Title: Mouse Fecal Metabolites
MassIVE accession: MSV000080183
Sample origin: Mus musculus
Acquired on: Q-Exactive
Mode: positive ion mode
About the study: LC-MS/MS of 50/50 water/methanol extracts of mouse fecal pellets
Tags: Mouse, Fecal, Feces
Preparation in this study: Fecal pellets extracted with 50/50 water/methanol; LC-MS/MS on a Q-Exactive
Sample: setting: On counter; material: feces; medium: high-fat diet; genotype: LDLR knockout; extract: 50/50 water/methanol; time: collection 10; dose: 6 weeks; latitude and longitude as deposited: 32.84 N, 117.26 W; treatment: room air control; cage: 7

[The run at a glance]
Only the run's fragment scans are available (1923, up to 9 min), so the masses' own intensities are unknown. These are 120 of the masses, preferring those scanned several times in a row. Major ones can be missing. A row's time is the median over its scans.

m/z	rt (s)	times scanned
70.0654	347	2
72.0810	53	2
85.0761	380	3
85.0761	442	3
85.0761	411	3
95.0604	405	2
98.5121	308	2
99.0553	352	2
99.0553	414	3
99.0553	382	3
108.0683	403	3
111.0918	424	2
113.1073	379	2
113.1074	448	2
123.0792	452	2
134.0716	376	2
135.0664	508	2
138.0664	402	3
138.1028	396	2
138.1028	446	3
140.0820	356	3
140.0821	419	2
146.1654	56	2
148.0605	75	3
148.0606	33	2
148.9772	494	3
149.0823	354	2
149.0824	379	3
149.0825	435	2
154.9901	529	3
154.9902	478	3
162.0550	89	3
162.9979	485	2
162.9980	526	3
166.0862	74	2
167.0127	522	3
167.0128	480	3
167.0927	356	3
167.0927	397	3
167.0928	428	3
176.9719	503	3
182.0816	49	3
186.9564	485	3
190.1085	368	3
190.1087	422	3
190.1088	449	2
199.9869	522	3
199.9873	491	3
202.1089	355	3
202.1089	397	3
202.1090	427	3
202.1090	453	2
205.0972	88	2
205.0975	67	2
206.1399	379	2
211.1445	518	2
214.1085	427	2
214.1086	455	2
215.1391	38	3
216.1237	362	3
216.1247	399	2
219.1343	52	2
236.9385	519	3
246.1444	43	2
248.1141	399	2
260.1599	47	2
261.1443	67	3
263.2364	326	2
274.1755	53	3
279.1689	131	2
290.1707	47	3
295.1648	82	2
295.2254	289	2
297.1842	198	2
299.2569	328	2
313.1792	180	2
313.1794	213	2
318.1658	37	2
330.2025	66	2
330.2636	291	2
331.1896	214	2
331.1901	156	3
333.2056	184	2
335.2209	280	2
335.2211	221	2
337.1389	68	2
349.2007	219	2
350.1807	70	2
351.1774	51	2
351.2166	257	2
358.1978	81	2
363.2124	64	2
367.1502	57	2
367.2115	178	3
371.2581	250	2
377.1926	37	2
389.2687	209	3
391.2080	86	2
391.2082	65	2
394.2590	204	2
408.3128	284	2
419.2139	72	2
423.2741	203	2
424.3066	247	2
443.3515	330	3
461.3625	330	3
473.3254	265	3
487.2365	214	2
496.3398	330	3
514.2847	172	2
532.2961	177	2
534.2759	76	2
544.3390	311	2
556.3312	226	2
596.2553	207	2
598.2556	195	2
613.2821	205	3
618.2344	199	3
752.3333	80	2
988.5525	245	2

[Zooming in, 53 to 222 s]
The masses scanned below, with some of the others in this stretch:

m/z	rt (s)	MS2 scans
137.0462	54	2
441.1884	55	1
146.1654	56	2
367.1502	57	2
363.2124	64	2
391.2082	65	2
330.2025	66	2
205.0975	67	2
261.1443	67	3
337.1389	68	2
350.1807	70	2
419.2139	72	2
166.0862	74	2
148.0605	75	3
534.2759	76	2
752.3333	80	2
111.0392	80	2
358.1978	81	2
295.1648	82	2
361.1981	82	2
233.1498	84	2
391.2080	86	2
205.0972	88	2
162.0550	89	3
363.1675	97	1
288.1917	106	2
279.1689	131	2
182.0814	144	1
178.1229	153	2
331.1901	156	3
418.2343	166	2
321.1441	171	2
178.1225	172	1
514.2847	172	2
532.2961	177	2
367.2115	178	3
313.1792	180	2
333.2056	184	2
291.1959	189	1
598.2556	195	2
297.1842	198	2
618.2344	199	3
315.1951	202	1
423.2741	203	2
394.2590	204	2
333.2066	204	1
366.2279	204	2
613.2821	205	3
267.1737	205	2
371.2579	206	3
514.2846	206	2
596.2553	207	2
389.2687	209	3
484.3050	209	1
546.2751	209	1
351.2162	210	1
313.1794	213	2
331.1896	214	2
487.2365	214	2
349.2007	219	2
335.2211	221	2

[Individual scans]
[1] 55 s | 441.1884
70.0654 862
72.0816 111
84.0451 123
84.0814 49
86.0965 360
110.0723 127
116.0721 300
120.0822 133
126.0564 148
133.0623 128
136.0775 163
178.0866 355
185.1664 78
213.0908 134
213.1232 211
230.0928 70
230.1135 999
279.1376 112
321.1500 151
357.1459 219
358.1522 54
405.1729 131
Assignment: C20H29N2O9+; most likely C20H28N2O9 as [M+H]+. No structure assigned. Confidence 0.80. Likely class: Carboxylic acids and derivatives. This scan alone may not settle the call.
Ranked candidates for C20H28N2O9 [M+H]+:
  NC(Cc1ccc(O)cc1)C(=O)N1CCCC1C(=O)OCC1OC(O)C(O)C(O)C1O 0.10
  O=C(O)C1CCCN1C(=O)C(Cc1ccc(O)cc1)NCC1(O)OC(CO)C(O)C1O (in silico) 0.05
  other 0.85
Assigned peaks:
  70.0654 C4H8N+
  72.0816 C4H10N+
  84.0451 C4H6NO+
  84.0814 C5H10N+
  86.0965 C5H12N+
  178.0866 C10H12NO2+
  213.0908 C14H13O2+
  213.1232 C10H17N2O3+
  279.1376 C19H19O2+
  357.1459 C19H21N2O5+

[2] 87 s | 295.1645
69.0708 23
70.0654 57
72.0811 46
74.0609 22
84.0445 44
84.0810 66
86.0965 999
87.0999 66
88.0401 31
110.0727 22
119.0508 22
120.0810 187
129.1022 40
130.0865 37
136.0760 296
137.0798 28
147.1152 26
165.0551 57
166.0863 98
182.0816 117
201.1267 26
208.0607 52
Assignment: H-Leu-Tyr-OH, CC(C)CC(N)C(=O)NC(Cc1ccc(O)cc1)C(=O)O or a close isomer (C15H22N2O4, [M+H]+). Confidence 0.96. Likely class: Carboxylic acids and derivatives.
Ranked candidates for C15H22N2O4 [M+H]+:
  H-Leu-Tyr-OH, CC(C)CC(N)C(=O)NC(Cc1ccc(O)cc1)C(=O)O 0.46
  Ile-Tyr, CCC(C)C(N)C(=O)NC(Cc1ccc(O)cc1)C(=O)O 0.07
  other 0.47
Assigned peaks:
  70.0654 C4H8N+
  72.0811 C4H10N+
  84.0445 C4H6NO+
  84.0810 C5H10N+
  86.0965 C5H12N+
  120.0810 C8H10N+
  136.0760 C8H10NO+
  165.0551 C9H9O3+
  166.0863 C9H12NO2+
  182.0816 C9H12NO3+
  208.0607 C10H10NO4+ (C5H13N lost)

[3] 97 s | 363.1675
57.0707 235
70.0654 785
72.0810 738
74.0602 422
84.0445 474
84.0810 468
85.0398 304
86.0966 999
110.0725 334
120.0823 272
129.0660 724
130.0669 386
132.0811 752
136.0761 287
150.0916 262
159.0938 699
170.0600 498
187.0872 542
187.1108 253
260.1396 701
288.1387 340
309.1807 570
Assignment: C17H23N4O5+; most likely C17H22N4O5 as [M+H]+. No structure assigned. Confidence 0.93.
Assigned peaks:
  57.0707 C4H9+
  70.0654 C4H8N+
  72.0810 C4H10N+
  74.0602 C3H8NO+
  84.0445 C4H6NO+
  84.0810 C5H10N+
  85.0398 C3H5N2O+
  86.0966 C5H12N+
  129.0660 C5H9N2O2+
  132.0811 C9H10N+
  136.0761 C8H10NO+
  150.0916 C9H12NO+
  170.0600 C11H8NO+
  187.0872 C11H11N2O+
  260.1396 C14H18N3O2+

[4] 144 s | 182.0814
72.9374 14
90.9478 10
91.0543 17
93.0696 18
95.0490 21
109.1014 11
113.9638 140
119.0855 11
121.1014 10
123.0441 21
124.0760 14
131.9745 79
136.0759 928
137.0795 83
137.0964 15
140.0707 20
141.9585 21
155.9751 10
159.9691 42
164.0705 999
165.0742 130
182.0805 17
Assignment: C9H12NO3+; most likely C9H11NO3 as [M+H]+. No structure assigned. Confidence 0.90.
Assigned peaks:
  136.0759 C8H10NO+ (CH2O2 lost)
  164.0705 C9H10NO2+ (H2O lost)
  182.0805 precursor

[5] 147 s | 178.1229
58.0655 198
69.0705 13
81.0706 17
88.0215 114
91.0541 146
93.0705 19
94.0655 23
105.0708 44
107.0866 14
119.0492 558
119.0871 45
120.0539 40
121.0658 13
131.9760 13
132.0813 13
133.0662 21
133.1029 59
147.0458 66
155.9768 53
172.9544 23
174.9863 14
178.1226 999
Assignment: Composition C11H16NO+; not identified further. Confidence 1.00.
Ranked candidates for C11H16NO [M]+:
  (3-formylphenyl)methyl-trimethylazanium, C[N+](C)(C)Cc1cccc(C=O)c1 0.27
  (2-formylphenyl)methyl-trimethylazanium, C[N+](C)(C)Cc1ccccc1C=O 0.27
  trimethyl(phenacyl)azanium, C[N+](C)(C)CC(=O)c1ccccc1 0.16
  (4-formylphenyl)methyl-trimethylazanium, C[N+](C)(C)Cc1ccc(C=O)cc1 0.04
  other 0.26
Assigned peaks:
  58.0655 C3H8N+
  91.0541 C7H7+ (C4H9NO lost)
  94.0655 C6H8N+ (C5H8O lost)
  105.0708 C8H9+ (C3H7NO lost)
  119.0492 C8H7O+ (C3H9N lost)
  178.1226 precursor

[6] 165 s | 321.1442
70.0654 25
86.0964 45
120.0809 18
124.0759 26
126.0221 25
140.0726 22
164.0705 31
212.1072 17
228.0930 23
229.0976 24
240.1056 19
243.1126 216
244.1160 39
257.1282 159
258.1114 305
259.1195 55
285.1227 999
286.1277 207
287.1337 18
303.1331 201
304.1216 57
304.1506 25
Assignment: C16H21N2O5+; most likely C16H20N2O5 as [M+H]+. No structure assigned. Confidence 0.90.
Assigned peaks:
  86.0964 C5H12N+
  243.1126 C14H15N2O2+ (C2H6O3 lost)
  257.1282 C15H17N2O2+ (CH2O2 + H2O lost)
  258.1114 C15H16NO3+ (CH5NO2 lost)
  285.1227 C16H17N2O3+ (2 H2O lost)
  303.1331 C16H19N2O4+ (H2O lost)

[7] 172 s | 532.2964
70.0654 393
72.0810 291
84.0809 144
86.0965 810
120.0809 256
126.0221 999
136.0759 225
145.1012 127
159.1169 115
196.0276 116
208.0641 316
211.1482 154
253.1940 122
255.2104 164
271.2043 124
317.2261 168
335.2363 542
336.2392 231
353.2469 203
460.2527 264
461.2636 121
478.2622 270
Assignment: C26H46NO8S+; most likely C26H45NO8S as [M+H]+. No structure assigned. Confidence 0.92. Likely class: Steroids and steroid derivatives.
Ranked candidates for C26H45NO8S [M+H]+:
  CC(CCC(=O)NCCS(=O)(=O)O)C1CCC2(O)C3C(O)CC4CC(O)CC(O)C4(C)C3CCC12C 0.04
  CC(CCC(=O)NCCS(=O)(=O)O)C1CCC2C3C(O)C(O)C4CC(O)CCC4(C)C3CC(O)C12C (in silico) 0.03
  CC(CCC(=O)NCCS(=O)(=O)O)C1C(O)CC2C3C(O)C(O)C4CC(O)CCC4(C)C3CCC21C (in silico) 0.03
  other 0.90
Assigned peaks:
  70.0654 C4H8N+
  72.0810 C4H10N+
  84.0809 C5H10N+
  86.0965 C5H12N+
  120.0809 C8H10N+
  126.0221 C2H8NO3S+
  136.0759 C8H10NO+
  145.1012 C11H13+
  159.1169 C12H15+
  196.0276 C5H10NO5S+
  208.0641 C7H14NO4S+
  211.1482 C16H19+
  253.1940 C19H25+
  255.2104 C19H27+
  271.2043 C19H27O+
  317.2261 C24H29+
  335.2363 C24H31O+
  353.2469 C24H33O2+
  460.2527 C26H38NO4S+
  478.2622 C26H40NO5S+ (3 H2O lost)

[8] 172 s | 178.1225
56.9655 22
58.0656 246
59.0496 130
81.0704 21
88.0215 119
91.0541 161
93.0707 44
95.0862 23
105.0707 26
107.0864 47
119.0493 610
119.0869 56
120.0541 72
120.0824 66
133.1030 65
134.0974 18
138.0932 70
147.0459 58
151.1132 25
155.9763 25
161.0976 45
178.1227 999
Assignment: Composition C11H16NO+; not identified further. Confidence 1.00.
Ranked candidates for C11H16NO [M]+:
  (2-formylphenyl)methyl-trimethylazanium, C[N+](C)(C)Cc1ccccc1C=O 0.16
  trimethyl(phenacyl)azanium, C[N+](C)(C)CC(=O)c1ccccc1 0.09
  (3-formylphenyl)methyl-trimethylazanium, C[N+](C)(C)Cc1cccc(C=O)c1 0.06
  other 0.69
Assigned peaks:
  58.0656 C3H8N+
  59.0496 C3H7O+
  91.0541 C7H7+ (C4H9NO lost)
  93.0707 C7H9+ (C4H7NO lost)
  105.0707 C8H9+ (C3H7NO lost)
  107.0864 C8H11+ (C3H5NO lost)
  119.0493 C8H7O+ (C3H9N lost)
  178.1227 precursor

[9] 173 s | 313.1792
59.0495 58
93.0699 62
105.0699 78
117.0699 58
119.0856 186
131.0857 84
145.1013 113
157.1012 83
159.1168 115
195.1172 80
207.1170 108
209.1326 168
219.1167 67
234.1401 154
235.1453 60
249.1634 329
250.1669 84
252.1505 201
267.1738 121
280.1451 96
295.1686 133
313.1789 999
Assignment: Composition C20H25O3+; not identified further. Confidence 1.00.
Assigned peaks:
  59.0495 C3H7O+
  93.0699 C7H9+
  105.0699 C8H9+
  117.0699 C9H9+
  119.0856 C9H11+
  131.0857 C10H11+
  145.1013 C11H13+
  157.1012 C12H13+
  159.1168 C12H15+
  195.1172 C15H15+
  207.1170 C16H15+
  209.1326 C16H17+
  219.1167 C17H15+
  234.1401 C18H18+•
  249.1634 C19H21+ (CH2O2 + H2O lost)
  252.1505 C18H20O+•
  267.1738 C19H23O+ (CH2O2 lost)
  280.1451 C19H20O2+•
  295.1686 C20H23O2+ (H2O lost)
  313.1789 precursor

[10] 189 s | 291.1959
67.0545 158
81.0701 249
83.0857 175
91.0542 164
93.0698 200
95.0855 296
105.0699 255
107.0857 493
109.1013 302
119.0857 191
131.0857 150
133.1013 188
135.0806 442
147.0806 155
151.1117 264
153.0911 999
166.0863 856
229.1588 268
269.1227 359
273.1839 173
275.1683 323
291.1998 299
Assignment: Composition C18H27O3+; not identified further. Confidence 0.99.
Ranked candidates for C18H26O3 [M+H]+:
  15,16-bisnor-13-oxo-8(17),11Elabdadien-19-oic acid, C=C1CCC2C(C)(C(=O)O)CCCC2(C)C1C=CC(C)=O 0.07
  CC(C=CC1(O)C(C)=C(C(C)C)C(=O)CC1(C)C)=CC=O 0.07
  oxabolone, CC12CCC3C4CCC(=O)C(O)=C4CCC3C1CCC2O 0.04
  other 0.82
Assigned peaks:
  67.0545 C5H7+
  81.0701 C6H9+
  83.0857 C6H11+
  91.0542 C7H7+
  93.0698 C7H9+
  95.0855 C7H11+
  105.0699 C8H9+
  107.0857 C8H11+
  109.1013 C8H13+
  119.0857 C9H11+
  131.0857 C10H11+
  133.1013 C10H13+
  135.0806 C9H11O+
  147.0806 C10H11O+
  151.1117 C10H15O+
  153.0911 C9H13O2+
  229.1588 C16H21O+ (C2H6O2 lost)
  273.1839 C18H25O2+ (H2O lost)

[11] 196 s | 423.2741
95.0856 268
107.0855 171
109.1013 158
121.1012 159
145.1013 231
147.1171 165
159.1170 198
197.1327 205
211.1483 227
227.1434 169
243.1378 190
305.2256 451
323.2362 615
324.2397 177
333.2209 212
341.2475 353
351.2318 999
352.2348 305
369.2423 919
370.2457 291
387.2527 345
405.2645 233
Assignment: Composition C24H39O6+; not identified further. Confidence 1.00. Likely class: Steroids and steroid derivatives.
Assigned peaks:
  95.0856 C7H11+
  107.0855 C8H11+
  109.1013 C8H13+
  121.1012 C9H13+
  145.1013 C11H13+
  147.1171 C11H15+
  159.1170 C12H15+
  197.1327 C15H17+
  211.1483 C16H19+
  227.1434 C16H19O+
  305.2256 C23H29+
  323.2362 C23H31O+
  333.2209 C24H29O+
  341.2475 C23H33O2+
  351.2318 C24H31O2+
  369.2423 C24H33O3+ (3 H2O lost)
  387.2527 C24H35O4+ (2 H2O lost)
  405.2645 C24H37O5+ (H2O lost)

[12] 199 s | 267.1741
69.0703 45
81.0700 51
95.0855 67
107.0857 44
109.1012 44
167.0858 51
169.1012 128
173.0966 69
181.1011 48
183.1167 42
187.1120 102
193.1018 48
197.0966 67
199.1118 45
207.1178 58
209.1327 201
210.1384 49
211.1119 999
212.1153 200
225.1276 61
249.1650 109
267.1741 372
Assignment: Composition C19H23O+; not identified further. Confidence 0.99.
Assigned peaks:
  69.0703 C5H9+
  81.0700 C6H9+
  95.0855 C7H11+
  107.0857 C8H11+
  109.1012 C8H13+
  167.0858 C13H11+
  169.1012 C13H13+ (C6H10O lost)
  173.0966 C12H13O+ (C7H10 lost)
  181.1011 C14H13+ (C5H10O lost)
  183.1167 C14H15+ (C5H8O lost)
  187.1120 C13H15O+ (C6H8 lost)
  193.1018 C15H13+ (C4H10O lost)
  197.0966 C14H13O+ (C5H10 lost)
  199.1118 C14H15O+ (C5H8 lost)
  207.1178 C16H15+ (C3H8O lost)
  209.1327 C16H17+ (C3H6O lost)
  211.1119 C15H15O+ (C4H8 lost)
  225.1276 C16H17O+ (C3H6 lost)
  249.1650 C19H21+ (H2O lost)
  267.1741 precursor

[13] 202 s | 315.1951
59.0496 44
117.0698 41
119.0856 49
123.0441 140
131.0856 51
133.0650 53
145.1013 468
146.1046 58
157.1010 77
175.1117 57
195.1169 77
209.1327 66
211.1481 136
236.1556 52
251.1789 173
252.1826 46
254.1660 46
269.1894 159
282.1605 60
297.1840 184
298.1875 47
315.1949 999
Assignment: Composition C20H27O3+; not identified further. Confidence 1.00. Likely class: Prenol lipids.
Assigned peaks:
  59.0496 C3H7O+
  117.0698 C9H9+
  119.0856 C9H11+
  123.0441 C7H7O2+
  131.0856 C10H11+
  133.0650 C9H9O+
  145.1013 C11H13+
  157.1010 C12H13+
  175.1117 C12H15O+
  195.1169 C15H15+
  209.1327 C16H17+
  211.1481 C16H19+
  236.1556 C18H20+•
  251.1789 C19H23+ (CH2O2 + H2O lost)
  269.1894 C19H25O+ (CH2O2 lost)
  282.1605 C19H22O2+•
  297.1840 C20H25O2+ (H2O lost)
  315.1949 precursor

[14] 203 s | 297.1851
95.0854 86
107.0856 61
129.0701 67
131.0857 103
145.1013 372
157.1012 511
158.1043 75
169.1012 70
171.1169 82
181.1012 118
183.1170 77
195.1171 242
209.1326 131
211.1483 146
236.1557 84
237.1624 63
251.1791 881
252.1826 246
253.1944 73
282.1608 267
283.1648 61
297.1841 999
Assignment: Composition C20H25O2+; not identified further. Confidence 1.00.
Assigned peaks:
  95.0854 C7H11+
  107.0856 C8H11+
  129.0701 C10H9+
  131.0857 C10H11+
  145.1013 C11H13+
  157.1012 C12H13+
  169.1012 C13H13+
  171.1169 C13H15+
  181.1012 C14H13+
  183.1170 C14H15+
  195.1171 C15H15+
  209.1326 C16H17+ (C4H8O2 lost)
  211.1483 C16H19+ (C4H6O2 lost)
  251.1791 C19H23+ (CH2O2 lost)
  253.1944 C19H25+ (CO2 lost)
  282.1608 C19H22O2+•
  297.1841 precursor

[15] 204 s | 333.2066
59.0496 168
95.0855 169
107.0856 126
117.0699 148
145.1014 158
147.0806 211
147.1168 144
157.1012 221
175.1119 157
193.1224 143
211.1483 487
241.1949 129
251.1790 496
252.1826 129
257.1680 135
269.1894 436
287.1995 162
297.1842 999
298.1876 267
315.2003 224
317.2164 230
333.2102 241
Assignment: C20H29O4+; most likely C20H28O4 as [M+H]+. No structure assigned. Confidence 0.82.
Ranked candidates for C20H28O4 [M+H]+:
  CC(C)(O)c1ccc2c(c1)C(O)CC1C(C)(C(=O)O)CCCC21C 0.19
  other 0.81
Assigned peaks:
  59.0496 C3H7O+
  95.0855 C7H11+
  107.0856 C8H11+
  117.0699 C9H9+
  145.1014 C11H13+
  147.0806 C10H11O+
  147.1168 C11H15+
  157.1012 C12H13+
  175.1119 C12H15O+
  193.1224 C12H17O2+
  211.1483 C16H19+
  241.1949 C18H25+ (C2H4O4 lost)
  251.1790 C19H23+
  269.1894 C19H25O+ (CH2O2 + H2O lost)
  287.1995 C19H27O2+ (CH2O2 lost)
  297.1842 C20H25O2+ (2 H2O lost)
  333.2102 precursor

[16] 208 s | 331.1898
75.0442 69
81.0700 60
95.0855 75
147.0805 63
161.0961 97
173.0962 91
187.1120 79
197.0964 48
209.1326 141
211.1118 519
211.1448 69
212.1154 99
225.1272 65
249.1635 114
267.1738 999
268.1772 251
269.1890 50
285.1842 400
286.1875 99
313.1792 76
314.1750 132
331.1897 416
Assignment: Composition C20H27O4+; not identified further. Confidence 1.00. Likely class: Prenol lipids.
Assigned peaks:
  75.0442 C3H7O2+
  81.0700 C6H9+
  95.0855 C7H11+
  147.0805 C10H11O+
  161.0961 C11H13O+
  173.0962 C12H13O+
  187.1120 C13H15O+
  197.0964 C14H13O+
  209.1326 C16H17+
  211.1118 C15H15O+
  225.1272 C16H17O+
  249.1635 C19H21+
  267.1738 C19H23O+ (CH2O2 + H2O lost)
  269.1890 C19H25O+ (CH2O3 lost)
  285.1842 C19H25O2+ (CH2O2 lost)
  313.1792 C20H25O3+ (H2O lost)
  331.1897 precursor

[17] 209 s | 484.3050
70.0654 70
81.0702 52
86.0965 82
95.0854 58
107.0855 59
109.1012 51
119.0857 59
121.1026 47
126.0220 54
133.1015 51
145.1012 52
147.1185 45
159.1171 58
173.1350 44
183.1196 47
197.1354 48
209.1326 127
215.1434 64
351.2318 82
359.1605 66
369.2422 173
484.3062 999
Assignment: Best ion formula, uncertain: C29H42NO5+. Another ion of the same compound would help confirm this. Confidence 0.78.
Assigned peaks:
  70.0654 C4H8N+
  81.0702 C6H9+
  86.0965 C5H12N+
  95.0854 C7H11+
  107.0855 C8H11+
  109.1012 C8H13+
  119.0857 C9H11+
  133.1015 C10H13+
  145.1012 C11H13+
  159.1171 C12H15+
  209.1326 C16H17+
  215.1434 C15H19O+
  351.2318 C24H31O2+
  369.2422 C24H33O3+
  484.3062 precursor

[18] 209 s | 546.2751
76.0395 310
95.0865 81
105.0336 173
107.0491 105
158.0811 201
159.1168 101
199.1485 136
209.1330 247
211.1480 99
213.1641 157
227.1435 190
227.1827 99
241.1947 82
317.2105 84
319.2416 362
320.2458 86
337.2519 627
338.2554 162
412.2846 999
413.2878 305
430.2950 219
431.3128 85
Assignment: [M+H]+ of C26H43NO9S; a weak lead is CC(CCC(=O)NCC(=O)O)C1CCC2C3C(O)CC4CC(OS(=O)(=O)O)CCC4(C)C3CC(O)C12C or something close to it. Confidence 0.52. Likely class: Steroids and steroid derivatives.
Ranked candidates for C26H43NO9S [M+H]+:
  CC(CCC(=O)NCC(=O)O)C1CCC2C3C(O)CC4CC(OS(=O)(=O)O)CCC4(C)C3CC(O)C12C 0.20
  CC(CCC(=O)NCC(=O)O)C1CCC2C3C(OS(=O)(=O)O)CC4CC(O)CCC4(C)C3CC(O)C12C 0.06
  other 0.74
Assigned peaks:
  76.0395 C2H6NO2+
  95.0865 C7H11+
  105.0336 C7H5O+
  107.0491 C7H7O+
  158.0811 C7H12NO3+
  159.1168 C12H15+
  199.1485 C15H19+
  209.1330 C16H17+
  211.1480 C16H19+
  213.1641 C16H21+
  227.1435 C16H19O+
  227.1827 C14H27S+
  241.1947 C18H25+
  317.2105 C20H29O3+
  319.2416 C24H31+
  337.2519 C24H33O+
  412.2846 C23H40O6+•

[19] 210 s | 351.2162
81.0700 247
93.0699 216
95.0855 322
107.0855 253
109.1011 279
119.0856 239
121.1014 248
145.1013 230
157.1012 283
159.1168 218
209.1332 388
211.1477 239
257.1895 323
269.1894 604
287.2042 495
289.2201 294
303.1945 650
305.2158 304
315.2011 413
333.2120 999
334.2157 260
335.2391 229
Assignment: By mass alone: 159.1168 C12H15+, 157.1012 C12H13+, 145.1013 C11H13+, 121.1014 C9H13+, 119.0856 C9H11+, 109.1011 C8H13+, 107.0855 C8H11+, 95.0855 C7H11+, 93.0699 C7H9+, 81.0700 C6H9+. No confident formula. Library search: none.

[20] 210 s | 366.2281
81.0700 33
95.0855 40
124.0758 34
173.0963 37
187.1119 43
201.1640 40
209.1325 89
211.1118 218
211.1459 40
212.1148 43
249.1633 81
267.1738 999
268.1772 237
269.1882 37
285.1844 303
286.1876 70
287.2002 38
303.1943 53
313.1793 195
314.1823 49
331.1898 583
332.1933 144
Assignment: C20H32NO5+; most likely C20H28O5 as [M+NH4]+. No structure assigned. Confidence 0.94. Likely class: Prenol lipids.
Assigned peaks:
  95.0855 C7H11+
  187.1119 C13H15O+
  201.1640 C15H21+
  249.1633 C19H21+
  267.1738 C19H23O+
  285.1844 C19H25O2+
  303.1943 C19H27O3+ (CH5NO2 lost)
  313.1793 C20H25O3+ (2 H2O + NH3 lost)
  331.1898 C20H27O4+ (H2O + NH3 lost)

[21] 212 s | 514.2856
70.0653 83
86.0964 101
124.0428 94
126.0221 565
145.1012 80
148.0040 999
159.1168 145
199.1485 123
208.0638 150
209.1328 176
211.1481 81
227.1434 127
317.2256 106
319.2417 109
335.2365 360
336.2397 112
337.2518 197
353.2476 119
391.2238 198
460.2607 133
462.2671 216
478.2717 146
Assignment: Composition C26H44NO7S+; not identified further. Another ion of the same compound would help confirm this. Confidence 0.95.
Assigned peaks:
  70.0653 C4H8N+
  86.0964 C5H12N+
  124.0428 C3H10NO2S+
  126.0221 C2H8NO3S+
  145.1012 C11H13+
  159.1168 C12H15+
  199.1485 C15H19+
  208.0638 C7H14NO4S+
  209.1328 C16H17+
  211.1481 C16H19+
  227.1434 C16H19O+
  317.2256 C24H29+
  319.2417 C24H31+
  335.2365 C24H31O+
  337.2518 C24H33O+
  353.2476 C24H33O2+

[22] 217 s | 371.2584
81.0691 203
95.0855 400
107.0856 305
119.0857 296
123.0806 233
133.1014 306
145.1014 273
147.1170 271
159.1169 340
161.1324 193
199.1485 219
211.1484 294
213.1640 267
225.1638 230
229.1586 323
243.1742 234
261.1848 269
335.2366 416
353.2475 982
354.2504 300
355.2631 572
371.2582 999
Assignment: Composition C24H35O3+; not identified further. Confidence 1.00. Likely class: Steroids and steroid derivatives. May be an in-source fragment.
Assigned peaks:
  81.0691 C6H9+
  95.0855 C7H11+
  107.0856 C8H11+
  119.0857 C9H11+
  123.0806 C8H11O+
  133.1014 C10H13+
  145.1014 C11H13+
  147.1170 C11H15+
  159.1169 C12H15+
  161.1324 C12H17+
  199.1485 C15H19+
  211.1484 C16H19+
  213.1640 C16H21+
  225.1638 C17H21+
  229.1586 C16H21O+
  243.1742 C17H23O+
  261.1848 C17H25O2+
  335.2366 C24H31O+ (2 H2O lost)
  353.2475 C24H33O2+ (H2O lost)
  371.2582 precursor

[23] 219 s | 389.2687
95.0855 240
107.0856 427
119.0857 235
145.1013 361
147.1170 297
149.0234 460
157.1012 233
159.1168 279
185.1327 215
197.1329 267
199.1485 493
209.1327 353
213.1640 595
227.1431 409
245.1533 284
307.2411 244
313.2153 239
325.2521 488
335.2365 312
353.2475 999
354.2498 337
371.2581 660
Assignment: Composition C24H37O4+; not identified further. Confidence 1.00. Likely class: Steroids and steroid derivatives.
Assigned peaks:
  95.0855 C7H11+
  107.0856 C8H11+
  119.0857 C9H11+
  145.1013 C11H13+
  147.1170 C11H15+
  149.0234 C8H5O3+
  157.1012 C12H13+
  159.1168 C12H15+
  185.1327 C14H17+
  197.1329 C15H17+
  199.1485 C15H19+
  209.1327 C16H17+
  213.1640 C16H21+
  227.1431 C16H19O+
  245.1533 C16H21O2+
  307.2411 C23H31+
  313.2153 C21H29O2+ (C3H8O2 lost)
  325.2521 C23H33O+ (CH2O2 + H2O lost)
  335.2365 C24H31O+ (3 H2O lost)
  353.2475 C24H33O2+ (2 H2O lost)
  371.2581 C24H35O3+ (H2O lost)

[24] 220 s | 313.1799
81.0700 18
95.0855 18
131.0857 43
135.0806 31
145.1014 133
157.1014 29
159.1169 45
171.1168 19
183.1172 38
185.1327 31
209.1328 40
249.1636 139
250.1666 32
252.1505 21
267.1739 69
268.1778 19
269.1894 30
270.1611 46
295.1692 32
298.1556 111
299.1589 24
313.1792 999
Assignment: Composition C20H25O3+; not identified further. Confidence 1.00.
Assigned peaks:
  81.0700 C6H9+
  95.0855 C7H11+
  131.0857 C10H11+
  135.0806 C9H11O+
  145.1014 C11H13+
  157.1014 C12H13+
  159.1169 C12H15+
  171.1168 C13H15+
  183.1172 C14H15+
  185.1327 C14H17+
  209.1328 C16H17+
  249.1636 C19H21+ (CH2O2 + H2O lost)
  252.1505 C18H20O+•
  267.1739 C19H23O+ (CH2O2 lost)
  269.1894 C19H25O+ (CO2 lost)
  270.1611 C18H22O2+•
  295.1692 C20H23O2+ (H2O lost)
  298.1556 C19H22O3+•
  313.1792 precursor

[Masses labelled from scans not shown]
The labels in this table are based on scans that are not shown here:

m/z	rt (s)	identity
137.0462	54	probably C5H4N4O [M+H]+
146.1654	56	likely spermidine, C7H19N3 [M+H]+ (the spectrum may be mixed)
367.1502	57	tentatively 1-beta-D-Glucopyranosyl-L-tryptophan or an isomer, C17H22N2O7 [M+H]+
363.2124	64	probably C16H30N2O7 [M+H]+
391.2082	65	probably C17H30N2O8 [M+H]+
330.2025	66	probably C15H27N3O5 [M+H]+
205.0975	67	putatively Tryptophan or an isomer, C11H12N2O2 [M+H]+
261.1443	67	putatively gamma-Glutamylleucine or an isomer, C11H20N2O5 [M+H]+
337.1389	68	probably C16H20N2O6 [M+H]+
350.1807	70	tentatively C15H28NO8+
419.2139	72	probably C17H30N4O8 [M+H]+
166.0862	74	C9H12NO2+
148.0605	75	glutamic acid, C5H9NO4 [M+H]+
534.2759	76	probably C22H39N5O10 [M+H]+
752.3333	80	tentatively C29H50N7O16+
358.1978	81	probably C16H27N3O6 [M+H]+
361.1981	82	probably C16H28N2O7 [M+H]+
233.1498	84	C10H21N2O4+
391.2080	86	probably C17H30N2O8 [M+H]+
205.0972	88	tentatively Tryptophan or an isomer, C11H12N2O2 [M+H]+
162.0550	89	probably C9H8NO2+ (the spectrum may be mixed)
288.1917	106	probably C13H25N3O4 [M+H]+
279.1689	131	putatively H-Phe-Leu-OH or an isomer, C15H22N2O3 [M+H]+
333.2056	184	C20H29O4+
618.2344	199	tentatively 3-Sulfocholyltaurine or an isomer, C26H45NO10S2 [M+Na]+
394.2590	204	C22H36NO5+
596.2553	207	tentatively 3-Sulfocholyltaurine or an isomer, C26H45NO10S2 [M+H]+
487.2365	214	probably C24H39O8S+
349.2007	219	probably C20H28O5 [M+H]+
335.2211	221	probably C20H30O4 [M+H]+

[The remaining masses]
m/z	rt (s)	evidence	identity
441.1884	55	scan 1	probably C20H28N2O9 [M+H]+
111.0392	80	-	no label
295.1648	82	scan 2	H-Leu-Tyr-OH or an isomer, C15H22N2O4 [M+H]+
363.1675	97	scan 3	probably C17H22N4O5 [M+H]+
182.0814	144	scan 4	probably C9H11NO3 [M+H]+
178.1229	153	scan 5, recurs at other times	C11H16NO+ (perhaps background, or a peak's tail)
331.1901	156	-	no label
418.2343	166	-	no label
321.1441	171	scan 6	probably C16H20N2O5 [M+H]+
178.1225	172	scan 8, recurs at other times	C11H16NO+ (perhaps background, or a peak's tail)
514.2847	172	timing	probably [M+H-H2O]+ of the molecule that gives 532.2961 (C26H45NO8S)
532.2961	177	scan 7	probably C26H45NO8S [M+H]+
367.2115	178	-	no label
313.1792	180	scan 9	C20H25O3+
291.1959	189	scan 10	C18H27O3+
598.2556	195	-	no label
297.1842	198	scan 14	C20H25O2+
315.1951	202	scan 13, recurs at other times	C20H27O3+ (perhaps background, or a peak's tail)
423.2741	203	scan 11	C24H39O6+
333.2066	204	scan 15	probably C20H28O4 [M+H]+
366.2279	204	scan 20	probably C20H28O5 [M+NH4]+
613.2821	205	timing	probably [M+NH4]+ of the molecule that gives 596.2553 (tentatively 3-Sulfocholyltaurine or an isomer)
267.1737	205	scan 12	C19H23O+
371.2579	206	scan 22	C24H35O3+
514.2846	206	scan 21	probably C26H44NO7S+
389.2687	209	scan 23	C24H37O4+
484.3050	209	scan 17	tentatively C29H42NO5+
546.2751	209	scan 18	tentatively CC(CCC(=O)NCC(=O)O)C1CCC2C3C(O)CC4CC(OS(=O)(=O)O)CCC4(C)C3CC(O)C12C or an isomer, C26H43NO9S [M+H]+
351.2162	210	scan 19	no label
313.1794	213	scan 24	C20H25O3+
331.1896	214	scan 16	C20H27O4+

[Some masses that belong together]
- At 177 s, 2 masses probably come from one molecule, C26H45NO8S: 532.2961 [M+H]+ and 514.2847 [M+H-H2O]+.
- At 207 s, 2 masses probably come from one molecule, tentatively 3-Sulfocholyltaurine or an isomer (C26H45NO10S2): 596.2553 [M+H]+ and 613.2821 [M+NH4]+.